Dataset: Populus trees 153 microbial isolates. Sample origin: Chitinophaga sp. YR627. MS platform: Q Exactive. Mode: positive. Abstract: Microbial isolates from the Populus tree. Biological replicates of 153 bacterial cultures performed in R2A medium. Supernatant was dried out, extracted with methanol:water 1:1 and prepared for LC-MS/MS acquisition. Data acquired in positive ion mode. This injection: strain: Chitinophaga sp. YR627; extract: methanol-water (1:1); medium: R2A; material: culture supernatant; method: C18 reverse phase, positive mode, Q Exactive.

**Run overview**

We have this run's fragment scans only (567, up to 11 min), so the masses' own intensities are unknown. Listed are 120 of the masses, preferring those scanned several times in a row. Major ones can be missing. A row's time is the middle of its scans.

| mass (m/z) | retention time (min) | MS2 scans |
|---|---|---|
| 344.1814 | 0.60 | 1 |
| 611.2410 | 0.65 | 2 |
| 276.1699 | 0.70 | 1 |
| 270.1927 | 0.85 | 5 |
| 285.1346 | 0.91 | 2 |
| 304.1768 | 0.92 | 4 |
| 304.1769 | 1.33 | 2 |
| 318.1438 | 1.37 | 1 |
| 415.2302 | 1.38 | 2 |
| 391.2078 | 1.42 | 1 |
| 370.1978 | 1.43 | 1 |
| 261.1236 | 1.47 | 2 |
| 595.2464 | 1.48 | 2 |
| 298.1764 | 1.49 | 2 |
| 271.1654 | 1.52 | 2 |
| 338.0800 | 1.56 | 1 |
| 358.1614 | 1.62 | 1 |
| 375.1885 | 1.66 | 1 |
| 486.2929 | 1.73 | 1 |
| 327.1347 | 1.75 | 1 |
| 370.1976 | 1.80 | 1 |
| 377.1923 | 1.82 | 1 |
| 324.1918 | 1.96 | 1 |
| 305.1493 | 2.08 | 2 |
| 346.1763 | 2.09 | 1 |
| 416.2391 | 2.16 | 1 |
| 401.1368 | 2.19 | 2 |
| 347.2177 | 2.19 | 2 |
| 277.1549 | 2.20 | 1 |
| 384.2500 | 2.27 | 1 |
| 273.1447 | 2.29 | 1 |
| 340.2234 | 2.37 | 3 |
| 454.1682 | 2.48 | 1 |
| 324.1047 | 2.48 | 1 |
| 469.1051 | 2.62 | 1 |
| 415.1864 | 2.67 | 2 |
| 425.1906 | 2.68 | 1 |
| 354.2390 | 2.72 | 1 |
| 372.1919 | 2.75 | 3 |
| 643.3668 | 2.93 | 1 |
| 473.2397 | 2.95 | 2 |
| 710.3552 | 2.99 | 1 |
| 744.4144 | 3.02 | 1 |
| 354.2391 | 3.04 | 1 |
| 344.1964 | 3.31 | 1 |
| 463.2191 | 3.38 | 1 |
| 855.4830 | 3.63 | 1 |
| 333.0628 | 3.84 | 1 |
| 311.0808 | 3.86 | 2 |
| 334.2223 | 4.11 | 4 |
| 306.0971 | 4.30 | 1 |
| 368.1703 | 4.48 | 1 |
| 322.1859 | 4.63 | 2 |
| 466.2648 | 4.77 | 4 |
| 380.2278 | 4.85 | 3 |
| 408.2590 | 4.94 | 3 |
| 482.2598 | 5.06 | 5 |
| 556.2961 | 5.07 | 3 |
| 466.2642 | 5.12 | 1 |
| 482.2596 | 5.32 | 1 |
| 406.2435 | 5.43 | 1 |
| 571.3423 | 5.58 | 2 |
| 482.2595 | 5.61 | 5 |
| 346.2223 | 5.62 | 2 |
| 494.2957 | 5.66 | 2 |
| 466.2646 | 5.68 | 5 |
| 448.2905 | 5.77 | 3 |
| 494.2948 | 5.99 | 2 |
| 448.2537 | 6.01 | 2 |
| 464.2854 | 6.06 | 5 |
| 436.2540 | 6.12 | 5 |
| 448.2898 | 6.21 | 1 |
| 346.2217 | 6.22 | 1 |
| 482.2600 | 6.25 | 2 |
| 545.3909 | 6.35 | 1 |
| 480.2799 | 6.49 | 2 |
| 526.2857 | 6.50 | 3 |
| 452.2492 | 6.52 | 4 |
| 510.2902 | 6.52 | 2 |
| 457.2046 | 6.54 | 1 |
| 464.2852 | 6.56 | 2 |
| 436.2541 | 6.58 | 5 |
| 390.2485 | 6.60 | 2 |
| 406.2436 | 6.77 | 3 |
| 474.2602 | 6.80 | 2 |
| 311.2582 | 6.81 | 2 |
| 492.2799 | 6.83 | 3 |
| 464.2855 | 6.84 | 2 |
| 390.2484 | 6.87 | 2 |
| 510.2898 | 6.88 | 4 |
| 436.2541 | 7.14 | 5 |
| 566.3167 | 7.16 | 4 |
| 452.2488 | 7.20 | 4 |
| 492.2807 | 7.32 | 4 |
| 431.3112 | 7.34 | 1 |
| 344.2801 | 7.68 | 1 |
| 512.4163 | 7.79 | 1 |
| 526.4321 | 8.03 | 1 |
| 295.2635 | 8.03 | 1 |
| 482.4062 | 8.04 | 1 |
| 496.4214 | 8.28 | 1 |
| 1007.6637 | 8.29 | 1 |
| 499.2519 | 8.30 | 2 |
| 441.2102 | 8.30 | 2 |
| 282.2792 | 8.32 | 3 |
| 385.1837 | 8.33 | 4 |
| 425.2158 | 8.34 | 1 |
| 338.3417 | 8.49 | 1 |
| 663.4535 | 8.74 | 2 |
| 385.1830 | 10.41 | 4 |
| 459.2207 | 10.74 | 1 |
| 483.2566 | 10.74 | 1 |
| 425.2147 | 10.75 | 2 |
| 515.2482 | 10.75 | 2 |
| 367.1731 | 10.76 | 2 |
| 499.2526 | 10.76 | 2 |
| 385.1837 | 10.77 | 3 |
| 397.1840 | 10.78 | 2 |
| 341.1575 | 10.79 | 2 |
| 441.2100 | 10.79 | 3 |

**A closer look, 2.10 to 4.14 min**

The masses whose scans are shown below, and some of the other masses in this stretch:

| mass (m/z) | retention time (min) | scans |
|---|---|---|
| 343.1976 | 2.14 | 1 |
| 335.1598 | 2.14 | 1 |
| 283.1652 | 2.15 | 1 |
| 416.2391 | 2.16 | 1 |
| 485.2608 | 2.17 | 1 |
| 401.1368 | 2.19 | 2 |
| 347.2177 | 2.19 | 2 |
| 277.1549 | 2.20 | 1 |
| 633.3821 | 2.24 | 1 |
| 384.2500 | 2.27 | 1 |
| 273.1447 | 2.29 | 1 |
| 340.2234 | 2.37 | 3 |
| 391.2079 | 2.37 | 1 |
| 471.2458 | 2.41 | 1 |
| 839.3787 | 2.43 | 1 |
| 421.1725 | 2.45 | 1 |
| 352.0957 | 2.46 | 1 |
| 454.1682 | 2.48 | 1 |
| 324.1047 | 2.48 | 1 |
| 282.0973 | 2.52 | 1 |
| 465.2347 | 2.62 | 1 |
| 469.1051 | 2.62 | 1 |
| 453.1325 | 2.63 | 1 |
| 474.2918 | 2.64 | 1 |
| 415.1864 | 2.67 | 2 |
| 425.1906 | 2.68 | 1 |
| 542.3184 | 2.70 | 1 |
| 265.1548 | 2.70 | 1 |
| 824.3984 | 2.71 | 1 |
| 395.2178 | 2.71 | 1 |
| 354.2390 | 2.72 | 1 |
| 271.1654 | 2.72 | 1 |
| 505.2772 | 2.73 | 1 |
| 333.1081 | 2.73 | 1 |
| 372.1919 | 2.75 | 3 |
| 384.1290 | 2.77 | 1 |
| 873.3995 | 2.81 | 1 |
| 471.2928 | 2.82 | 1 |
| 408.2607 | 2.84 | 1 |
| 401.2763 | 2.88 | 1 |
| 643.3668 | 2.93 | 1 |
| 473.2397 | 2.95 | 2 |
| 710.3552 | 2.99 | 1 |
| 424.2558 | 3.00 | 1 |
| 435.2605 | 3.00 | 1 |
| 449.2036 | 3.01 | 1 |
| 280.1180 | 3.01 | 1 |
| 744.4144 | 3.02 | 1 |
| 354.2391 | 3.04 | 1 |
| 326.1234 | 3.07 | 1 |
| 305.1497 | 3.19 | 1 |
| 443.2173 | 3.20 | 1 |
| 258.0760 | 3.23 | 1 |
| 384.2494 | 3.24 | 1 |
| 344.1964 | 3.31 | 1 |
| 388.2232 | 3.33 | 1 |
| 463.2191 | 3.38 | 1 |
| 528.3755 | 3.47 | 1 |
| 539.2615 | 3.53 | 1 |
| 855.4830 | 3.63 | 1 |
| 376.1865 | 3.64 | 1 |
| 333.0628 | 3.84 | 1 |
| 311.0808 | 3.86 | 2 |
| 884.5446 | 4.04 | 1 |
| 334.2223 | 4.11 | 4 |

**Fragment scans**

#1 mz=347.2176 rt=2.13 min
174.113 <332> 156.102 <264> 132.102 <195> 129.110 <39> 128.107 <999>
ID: The ion is C16H31N2O6+.
Peaks: m/z 174.113 C8H16NO3+; m/z 156.102 C8H14NO2+; m/z 132.102 C6H14NO2+; m/z 128.107 C7H14NO+

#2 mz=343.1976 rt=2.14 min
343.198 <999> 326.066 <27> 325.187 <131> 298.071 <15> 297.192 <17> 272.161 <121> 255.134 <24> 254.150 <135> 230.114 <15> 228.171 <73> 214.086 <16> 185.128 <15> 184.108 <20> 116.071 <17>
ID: Best ion formula, uncertain: C15H27N4O5+.
Peaks: m/z 343.198 precursor; m/z 325.187 C15H25N4O4+ loss of H2O; m/z 297.192 C14H25N4O3+ loss of CH2O2; m/z 272.161 C12H22N3O4+ loss of C3H5NO; m/z 255.134 C12H19N2O4+ loss of C3H8N2O; m/z 254.150 C12H20N3O3+ loss of C3H7NO2; m/z 230.114 C9H16N3O4+; m/z 228.171 C11H22N3O2+; m/z 214.086 C13H12NO2+; m/z 185.128 C9H17N2O2+; m/z 184.108 C8H14N3O2+; m/z 116.071 C5H10NO2+

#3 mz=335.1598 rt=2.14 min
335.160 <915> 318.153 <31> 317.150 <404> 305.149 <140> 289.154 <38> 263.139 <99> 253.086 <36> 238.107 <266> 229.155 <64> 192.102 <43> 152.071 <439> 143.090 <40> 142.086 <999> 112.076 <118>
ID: C17H23N2O5+; most likely C17H22N2O5 as [M+H]+. No structure assigned.
Peaks: m/z 335.160 precursor; m/z 317.150 C17H21N2O4+ loss of H2O; m/z 305.149 C16H21N2O4+ loss of CH2O; m/z 263.139 C14H19N2O3+ loss of C3H4O2; m/z 238.107 C12H16NO4+ loss of C5H7NO; m/z 192.102 C11H14NO2+; m/z 152.071 C8H10NO2+; m/z 142.086 C7H12NO2+; m/z 112.076 C6H10NO+

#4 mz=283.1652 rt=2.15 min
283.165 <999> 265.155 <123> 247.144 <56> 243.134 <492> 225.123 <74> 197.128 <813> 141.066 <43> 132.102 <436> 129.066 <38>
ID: Best ion formula, uncertain: C14H23N2O4+.
Peaks: m/z 283.165 precursor; m/z 265.155 C14H21N2O3+ loss of H2O; m/z 247.144 C14H19N2O2+ loss of 2 H2O; m/z 243.134 C11H19N2O4+ loss of C3H4; m/z 225.123 C11H17N2O3+ loss of C3H6O; m/z 197.128 C10H17N2O2+ loss of C4H6O2; m/z 141.066 C6H9N2O2+; m/z 132.102 C6H14NO2+; m/z 129.066 C5H9N2O2+

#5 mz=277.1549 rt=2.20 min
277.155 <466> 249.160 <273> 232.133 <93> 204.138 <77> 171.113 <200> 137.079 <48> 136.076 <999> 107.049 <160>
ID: [M+H]+ of C15H20N2O3. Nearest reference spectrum Cyclo(Tyr-Leu), CC(C)CC1NC(=O)C(Cc2ccc(O)cc2)NC1=O; the fit is partial, so an isomer is as likely.
Peaks: m/z 277.155 precursor; m/z 249.160 C14H21N2O2+ loss of CO; m/z 232.133 C14H18NO2+ loss of CH3NO; m/z 171.113 C8H15N2O2+; m/z 136.076 C8H10NO+; m/z 107.049 C7H7O+

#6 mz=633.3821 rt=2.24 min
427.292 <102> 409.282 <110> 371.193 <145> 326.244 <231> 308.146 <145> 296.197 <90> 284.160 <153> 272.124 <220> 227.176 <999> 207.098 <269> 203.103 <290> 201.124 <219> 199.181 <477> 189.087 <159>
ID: C28H53N6O10+; most likely C28H52N6O10 as [M+H]+. No structure assigned. Likely class: Polypeptides.
Peaks: m/z 371.193 C16H27N4O6+; m/z 326.244 C17H32N3O3+; m/z 308.146 C11H22N3O7+; m/z 296.197 C15H26N3O3+; m/z 284.160 C13H22N3O4+; m/z 272.124 C11H18N3O5+; m/z 227.176 C12H23N2O2+; m/z 207.098 C7H15N2O5+; m/z 203.103 C8H15N2O4+; m/z 201.124 C9H17N2O3+; m/z 199.181 C11H23N2O+; m/z 189.087 C7H13N2O4+

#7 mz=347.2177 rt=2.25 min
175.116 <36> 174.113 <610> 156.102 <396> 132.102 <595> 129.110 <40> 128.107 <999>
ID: The ion is C16H31N2O6+. Likely class: Carboxylic acids and derivatives.
Peaks: m/z 174.113 C8H16NO3+; m/z 156.102 C8H14NO2+; m/z 132.102 C6H14NO2+; m/z 128.107 C7H14NO+

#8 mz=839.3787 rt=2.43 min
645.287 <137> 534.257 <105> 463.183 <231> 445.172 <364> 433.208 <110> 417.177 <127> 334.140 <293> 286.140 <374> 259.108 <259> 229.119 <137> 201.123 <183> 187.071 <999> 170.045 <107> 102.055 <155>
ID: Small ions: 102.055 C4H8NO2+.

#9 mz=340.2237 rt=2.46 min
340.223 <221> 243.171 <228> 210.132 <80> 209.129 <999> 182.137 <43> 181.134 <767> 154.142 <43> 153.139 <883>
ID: C17H30N3O4+; most likely C17H29N3O4 as [M+H]+. No structure assigned.
Peaks: m/z 340.223 precursor; m/z 243.171 C12H23N2O3+ loss of C5H7NO; m/z 209.129 C11H17N2O2+; m/z 181.134 C10H17N2O+; m/z 153.139 C9H17N2+

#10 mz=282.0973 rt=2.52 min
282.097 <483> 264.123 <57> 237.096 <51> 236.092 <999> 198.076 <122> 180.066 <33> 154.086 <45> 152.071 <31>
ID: The ion is C13H16NO6+.
Peaks: m/z 282.097 precursor; m/z 236.092 C12H14NO4+ loss of CH2O2; m/z 198.076 C9H12NO4+ loss of C4H4O2; m/z 154.086 C8H12NO2+

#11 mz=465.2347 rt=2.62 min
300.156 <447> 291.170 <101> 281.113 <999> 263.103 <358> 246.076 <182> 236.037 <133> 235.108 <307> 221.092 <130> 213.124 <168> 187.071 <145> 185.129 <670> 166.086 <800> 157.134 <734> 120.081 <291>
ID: C22H33N4O7+; most likely C22H32N4O7 as [M+H]+. No structure assigned.
Peaks: m/z 300.156 C13H22N3O5+; m/z 291.170 C16H23N2O3+; m/z 281.113 C13H17N2O5+; m/z 263.103 C13H15N2O4+; m/z 246.076 C13H12NO4+; m/z 235.108 C12H15N2O3+; m/z 221.092 C11H13N2O3+; m/z 213.124 C10H17N2O3+; m/z 187.071 C7H11N2O4+; m/z 185.129 C9H17N2O2+; m/z 166.086 C9H12NO2+; m/z 157.134 C8H17N2O+; m/z 120.081 C8H10N+
Possible structures for C22H32N4O7 [M+H]+ (probability): CC(C)CC(N)C(=O)NC(C)C(=O)NC(CC(=O)O)C(=O)NC(Cc1ccccc1)C(=O)O (in silico) 12%; CCC(C)C(N)C(=O)NC(C)C(=O)NC(CC(=O)O)C(=O)NC(Cc1ccccc1)C(=O)O (in silico) 5%; none of these 83%

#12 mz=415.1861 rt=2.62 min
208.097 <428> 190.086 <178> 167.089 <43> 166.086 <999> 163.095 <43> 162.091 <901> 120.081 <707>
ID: The ion is C22H27N2O6+.
Peaks: m/z 208.097 C11H14NO3+; m/z 190.086 C11H12NO2+; m/z 166.086 C9H12NO2+; m/z 162.091 C10H12NO+; m/z 120.081 C8H10N+

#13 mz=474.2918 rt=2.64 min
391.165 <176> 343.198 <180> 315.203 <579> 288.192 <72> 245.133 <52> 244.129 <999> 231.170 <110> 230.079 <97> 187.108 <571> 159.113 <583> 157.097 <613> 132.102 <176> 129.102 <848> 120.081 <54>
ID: C21H40N5O7+; most likely C21H39N5O7 as [M+H]+. No structure assigned.
Peaks: m/z 343.198 C15H27N4O5+; m/z 315.203 C14H27N4O4+; m/z 288.192 C13H26N3O4+; m/z 244.129 C10H18N3O4+; m/z 231.170 C11H23N2O3+; m/z 187.108 C8H15N2O3+; m/z 159.113 C7H15N2O2+; m/z 157.097 C7H13N2O2+; m/z 132.102 C6H14NO2+; m/z 129.102 C6H13N2O+; m/z 120.081 C8H10N+

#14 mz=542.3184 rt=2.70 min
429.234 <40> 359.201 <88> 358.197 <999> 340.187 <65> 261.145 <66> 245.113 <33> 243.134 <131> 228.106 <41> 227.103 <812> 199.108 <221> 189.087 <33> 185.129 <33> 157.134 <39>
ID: C25H44N5O8+; most likely C25H43N5O8 as [M+H]+. No structure assigned. Likely class: Polypeptides.
Peaks: m/z 358.197 C16H28N3O6+; m/z 340.187 C16H26N3O5+; m/z 261.145 C11H21N2O5+; m/z 243.134 C11H19N2O4+; m/z 227.103 C10H15N2O4+; m/z 199.108 C9H15N2O3+

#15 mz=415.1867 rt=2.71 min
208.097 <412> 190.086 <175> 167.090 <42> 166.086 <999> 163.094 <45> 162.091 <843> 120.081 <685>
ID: The ion is C22H27N2O6+. Likely class: Carboxylic acids and derivatives.
Peaks: m/z 208.097 C11H14NO3+; m/z 190.086 C11H12NO2+; m/z 166.086 C9H12NO2+; m/z 162.091 C10H12NO+; m/z 120.081 C8H10N+

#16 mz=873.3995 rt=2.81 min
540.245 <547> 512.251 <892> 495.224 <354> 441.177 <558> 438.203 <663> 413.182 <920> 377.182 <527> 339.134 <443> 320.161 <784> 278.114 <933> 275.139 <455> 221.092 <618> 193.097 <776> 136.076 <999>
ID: Best ion formula, uncertain: C40H57N8O14+.
Peaks: m/z 339.134 C19H19N2O4+; m/z 320.161 C16H22N3O4+; m/z 278.114 C13H16N3O4+; m/z 275.139 C15H19N2O3+; m/z 221.092 C11H13N2O3+; m/z 193.097 C10H13N2O2+; m/z 136.076 C8H10NO+

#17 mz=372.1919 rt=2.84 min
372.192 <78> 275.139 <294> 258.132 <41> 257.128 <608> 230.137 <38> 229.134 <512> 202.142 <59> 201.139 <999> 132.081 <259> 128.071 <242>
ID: C20H26N3O4+; most likely C20H25N3O4 as [M+H]+. No structure assigned.
Peaks: m/z 372.192 precursor; m/z 275.139 C15H19N2O3+ loss of C5H7NO; m/z 257.128 C15H17N2O2+; m/z 229.134 C14H17N2O+; m/z 201.139 C13H17N2+; m/z 132.081 C9H10N+; m/z 128.071 C6H10NO2+

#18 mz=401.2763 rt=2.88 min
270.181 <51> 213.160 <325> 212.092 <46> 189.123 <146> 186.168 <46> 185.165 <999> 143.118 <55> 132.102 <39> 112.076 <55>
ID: C19H37N4O5+; most likely C19H36N4O5 as [M+H]+. No structure assigned.
Peaks: m/z 270.181 C13H24N3O3+; m/z 213.160 C11H21N2O2+; m/z 212.092 C10H14NO4+; m/z 189.123 C8H17N2O3+; m/z 185.165 C10H21N2O+; m/z 143.118 C7H15N2O+; m/z 112.076 C6H10NO+

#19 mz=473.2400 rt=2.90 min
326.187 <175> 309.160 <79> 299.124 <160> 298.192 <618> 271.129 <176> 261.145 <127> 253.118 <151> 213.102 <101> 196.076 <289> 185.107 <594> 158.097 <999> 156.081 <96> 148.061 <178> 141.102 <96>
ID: C24H33N4O6+; most likely C24H32N4O6 as [M+H]+. No structure assigned.
Peaks: m/z 326.187 C19H24N3O2+; m/z 309.160 C19H21N2O2+; m/z 299.124 C13H19N2O6+; m/z 298.192 C18H24N3O+; m/z 271.129 C12H19N2O5+; m/z 261.145 C11H21N2O5+; m/z 253.118 C12H17N2O4+; m/z 213.102 C13H13N2O+; m/z 196.076 C13H10NO+; m/z 185.107 C12H13N2+; m/z 158.097 C11H12N+; m/z 156.081 C11H10N+; m/z 148.061 C5H10NO4+; m/z 141.102 C7H13N2O+

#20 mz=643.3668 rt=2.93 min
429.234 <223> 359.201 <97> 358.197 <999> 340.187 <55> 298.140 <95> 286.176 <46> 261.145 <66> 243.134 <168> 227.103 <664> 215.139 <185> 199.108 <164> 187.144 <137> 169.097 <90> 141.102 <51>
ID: Small ions: 169.097 C8H13N2O2+, 141.102 C7H13N2O+. Formula candidates: C29H51N6O10+, score 0.34.

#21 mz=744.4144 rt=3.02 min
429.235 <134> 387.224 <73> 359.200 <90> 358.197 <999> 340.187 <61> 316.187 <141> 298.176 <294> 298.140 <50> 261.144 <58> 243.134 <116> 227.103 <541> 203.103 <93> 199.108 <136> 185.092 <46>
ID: Best ion formula, uncertain: C33H58N7O12+.
Peaks: m/z 358.197 C16H28N3O6+; m/z 298.176 C14H24N3O4+; m/z 298.140 C13H20N3O5+; m/z 261.144 C11H21N2O5+; m/z 243.134 C11H19N2O4+; m/z 227.103 C10H15N2O4+; m/z 203.103 C8H15N2O4+; m/z 199.108 C9H15N2O3+; m/z 185.092 C8H13N2O3+

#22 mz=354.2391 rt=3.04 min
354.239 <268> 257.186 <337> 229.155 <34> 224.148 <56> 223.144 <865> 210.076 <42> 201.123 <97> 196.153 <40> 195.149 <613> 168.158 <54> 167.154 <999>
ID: C18H32N3O4+; most likely C18H31N3O4 as [M+H]+. No structure assigned. Likely class: Carboxylic acids and derivatives.
Peaks: m/z 354.239 precursor; m/z 257.186 C13H25N2O3+ loss of C5H7NO; m/z 223.144 C12H19N2O2+; m/z 210.076 C10H12NO4+; m/z 201.123 C9H17N2O3+; m/z 195.149 C11H19N2O+; m/z 167.154 C10H19N2+

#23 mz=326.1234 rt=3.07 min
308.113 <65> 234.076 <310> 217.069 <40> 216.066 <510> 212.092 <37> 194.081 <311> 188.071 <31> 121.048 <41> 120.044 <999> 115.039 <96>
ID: C15H20NO7+; most likely C15H19NO7 as [M+H]+. No structure assigned.
Peaks: m/z 308.113 C15H18NO6+ loss of H2O; m/z 234.076 C12H12NO4+ loss of C3H8O3; m/z 216.066 C12H10NO3+; m/z 194.081 C10H12NO3+; m/z 120.044 C7H6NO+; m/z 115.039 C5H7O3+
Possible structures for C15H19NO7 [M+H]+ (probability): O=C(O)CCCC(=O)Nc1ccccc1C(=O)OCC(O)CO (in silico) 21%; none of these 79%

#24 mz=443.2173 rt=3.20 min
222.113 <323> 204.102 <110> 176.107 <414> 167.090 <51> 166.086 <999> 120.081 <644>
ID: The ion is C24H31N2O6+.
Peaks: m/z 222.113 C12H16NO3+; m/z 204.102 C12H14NO2+; m/z 176.107 C11H14NO+; m/z 166.086 C9H12NO2+; m/z 120.081 C8H10N+

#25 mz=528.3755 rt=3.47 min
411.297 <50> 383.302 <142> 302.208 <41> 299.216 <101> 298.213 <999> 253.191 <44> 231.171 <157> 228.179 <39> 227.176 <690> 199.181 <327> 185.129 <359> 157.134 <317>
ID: C26H50N5O6+; most likely C26H49N5O6 as [M+H]+. No structure assigned.
Peaks: m/z 411.297 C21H39N4O4+; m/z 383.302 C20H39N4O3+; m/z 302.208 C14H28N3O4+; m/z 298.213 C15H28N3O3+; m/z 253.191 C14H25N2O2+; m/z 231.171 C11H23N2O3+; m/z 227.176 C12H23N2O2+; m/z 199.181 C11H23N2O+; m/z 185.129 C9H17N2O2+; m/z 157.134 C8H17N2O+
Possible structures for C26H49N5O6 [M+H]+ (probability): CCC(C)C(N)C(=O)NC(CC(C)C)C(=O)NC(C)C(=O)NC(C(=O)NC(C(=O)O)C(C)C)C(C)CC (in silico) 20%; none of these 80%

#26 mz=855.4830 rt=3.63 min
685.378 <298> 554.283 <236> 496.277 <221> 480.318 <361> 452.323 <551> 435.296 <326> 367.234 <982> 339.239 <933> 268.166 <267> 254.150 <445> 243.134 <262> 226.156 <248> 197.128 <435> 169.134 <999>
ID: Small ions: 169.134 C9H17N2O+.

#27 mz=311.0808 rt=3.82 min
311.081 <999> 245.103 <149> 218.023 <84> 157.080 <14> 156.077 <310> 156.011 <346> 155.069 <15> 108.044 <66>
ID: Level 2: Sulfadimethoxine | C12H14N4O4S | [M+H]+ | COc1cc(NS(=O)(=O)c2ccc(N)cc2)nc(OC)n1.
Peaks: m/z 311.081 precursor; m/z 245.103 C12H13N4O2+ loss of H2O2S; m/z 218.023 C6H8N3O4S+ loss of C6H7N; m/z 156.077 C6H10N3O2+; m/z 156.011 C6H6NO2S+; m/z 108.044 C6H6NO+

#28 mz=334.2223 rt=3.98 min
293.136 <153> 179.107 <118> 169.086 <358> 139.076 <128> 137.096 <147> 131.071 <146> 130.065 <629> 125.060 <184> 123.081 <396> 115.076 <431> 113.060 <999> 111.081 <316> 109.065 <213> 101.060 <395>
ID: The ion is C16H32NO6+.
Peaks: m/z 179.107 C11H15O2+; m/z 169.086 C9H13O3+; m/z 139.076 C8H11O2+; m/z 137.096 C9H13O+; m/z 125.060 C7H9O2+; m/z 115.076 C6H11O2+; m/z 113.060 C6H9O2+; m/z 111.081 C7H11O+; m/z 109.065 C7H9O+; m/z 101.060 C5H9O2+

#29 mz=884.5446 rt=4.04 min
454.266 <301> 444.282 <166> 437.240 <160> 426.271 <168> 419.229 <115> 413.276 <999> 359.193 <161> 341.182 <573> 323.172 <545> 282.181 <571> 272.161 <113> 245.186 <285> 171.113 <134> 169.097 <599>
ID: Small ions: 171.113 C8H15N2O2+, 169.097 C8H13N2O2+.

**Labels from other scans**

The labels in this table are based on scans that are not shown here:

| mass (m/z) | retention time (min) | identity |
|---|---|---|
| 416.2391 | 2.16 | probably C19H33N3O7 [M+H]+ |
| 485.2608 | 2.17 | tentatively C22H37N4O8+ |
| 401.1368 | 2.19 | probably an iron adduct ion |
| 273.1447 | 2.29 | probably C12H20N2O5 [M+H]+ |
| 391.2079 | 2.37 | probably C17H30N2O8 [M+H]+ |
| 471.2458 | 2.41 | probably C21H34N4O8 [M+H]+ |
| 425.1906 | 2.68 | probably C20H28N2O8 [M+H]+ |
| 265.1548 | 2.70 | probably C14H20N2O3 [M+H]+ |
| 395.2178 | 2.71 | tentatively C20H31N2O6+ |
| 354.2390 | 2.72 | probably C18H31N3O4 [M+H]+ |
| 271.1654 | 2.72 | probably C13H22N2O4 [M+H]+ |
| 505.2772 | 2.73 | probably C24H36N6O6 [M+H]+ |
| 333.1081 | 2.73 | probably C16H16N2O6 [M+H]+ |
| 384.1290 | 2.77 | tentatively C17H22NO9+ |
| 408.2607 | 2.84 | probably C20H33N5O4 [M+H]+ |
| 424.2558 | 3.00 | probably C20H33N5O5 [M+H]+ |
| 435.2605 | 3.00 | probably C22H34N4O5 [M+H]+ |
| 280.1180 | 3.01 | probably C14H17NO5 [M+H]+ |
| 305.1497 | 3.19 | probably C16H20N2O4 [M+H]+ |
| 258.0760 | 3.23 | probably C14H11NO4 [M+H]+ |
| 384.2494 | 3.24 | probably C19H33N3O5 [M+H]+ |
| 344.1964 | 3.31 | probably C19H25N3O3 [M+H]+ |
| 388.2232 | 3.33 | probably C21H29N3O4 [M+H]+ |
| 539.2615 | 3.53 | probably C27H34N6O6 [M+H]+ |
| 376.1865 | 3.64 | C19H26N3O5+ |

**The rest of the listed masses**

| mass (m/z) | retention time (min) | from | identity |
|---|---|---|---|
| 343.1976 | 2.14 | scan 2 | tentatively C15H27N4O5+ |
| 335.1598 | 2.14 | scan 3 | probably C17H22N2O5 [M+H]+ |
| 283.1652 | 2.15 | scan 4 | tentatively C14H23N2O4+ |
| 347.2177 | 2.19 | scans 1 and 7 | C16H31N2O6+ |
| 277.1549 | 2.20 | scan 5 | tentatively Cyclo(Tyr-Leu) or an isomer, C15H20N2O3 [M+H]+ |
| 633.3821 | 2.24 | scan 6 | probably C28H52N6O10 [M+H]+ |
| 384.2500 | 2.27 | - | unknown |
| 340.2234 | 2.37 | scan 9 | probably C17H29N3O4 [M+H]+ |
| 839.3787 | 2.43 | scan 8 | unknown |
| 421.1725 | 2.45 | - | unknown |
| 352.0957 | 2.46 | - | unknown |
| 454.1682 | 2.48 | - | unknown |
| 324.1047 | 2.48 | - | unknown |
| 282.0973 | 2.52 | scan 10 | C13H16NO6+ |
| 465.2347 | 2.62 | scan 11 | probably C22H32N4O7 [M+H]+ |
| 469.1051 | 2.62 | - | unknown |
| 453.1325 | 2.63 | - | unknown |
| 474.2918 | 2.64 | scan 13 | probably C21H39N5O7 [M+H]+ |
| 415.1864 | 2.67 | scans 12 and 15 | C22H27N2O6+ |
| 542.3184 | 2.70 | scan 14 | probably C25H43N5O8 [M+H]+ |
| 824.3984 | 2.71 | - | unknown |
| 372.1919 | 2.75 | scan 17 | probably C20H25N3O4 [M+H]+ |
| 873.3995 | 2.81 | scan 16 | tentatively C40H57N8O14+ |
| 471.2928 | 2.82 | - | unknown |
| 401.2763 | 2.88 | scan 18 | probably C19H36N4O5 [M+H]+ |
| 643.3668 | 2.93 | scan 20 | unknown |
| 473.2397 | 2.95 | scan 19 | probably C24H32N4O6 [M+H]+ |
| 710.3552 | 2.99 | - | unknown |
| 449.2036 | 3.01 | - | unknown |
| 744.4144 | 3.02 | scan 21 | tentatively C33H58N7O12+ |
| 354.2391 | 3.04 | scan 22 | probably C18H31N3O4 [M+H]+ |
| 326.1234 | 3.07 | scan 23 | probably C15H19NO7 [M+H]+ |
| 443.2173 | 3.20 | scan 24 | C24H31N2O6+ |
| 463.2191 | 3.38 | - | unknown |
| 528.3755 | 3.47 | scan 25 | probably C26H49N5O6 [M+H]+ |
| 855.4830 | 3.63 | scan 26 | unknown |
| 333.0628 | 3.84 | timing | probably [M+Na]+ of the molecule that gives 311.0808 (putatively Sulfadimethoxine), often an added standard |
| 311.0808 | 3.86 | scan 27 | putatively Sulfadimethoxine, C12H14N4O4S [M+H]+, often an added standard |
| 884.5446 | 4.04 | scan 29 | unknown |
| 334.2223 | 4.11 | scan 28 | C16H32NO6+ |

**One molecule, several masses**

- At 3.86 min, 2 masses probably come from one molecule, putatively Sulfadimethoxine (C12H14N4O4S), often an added standard: 311.0808 [M+H]+ and 333.0628 [M+Na]+.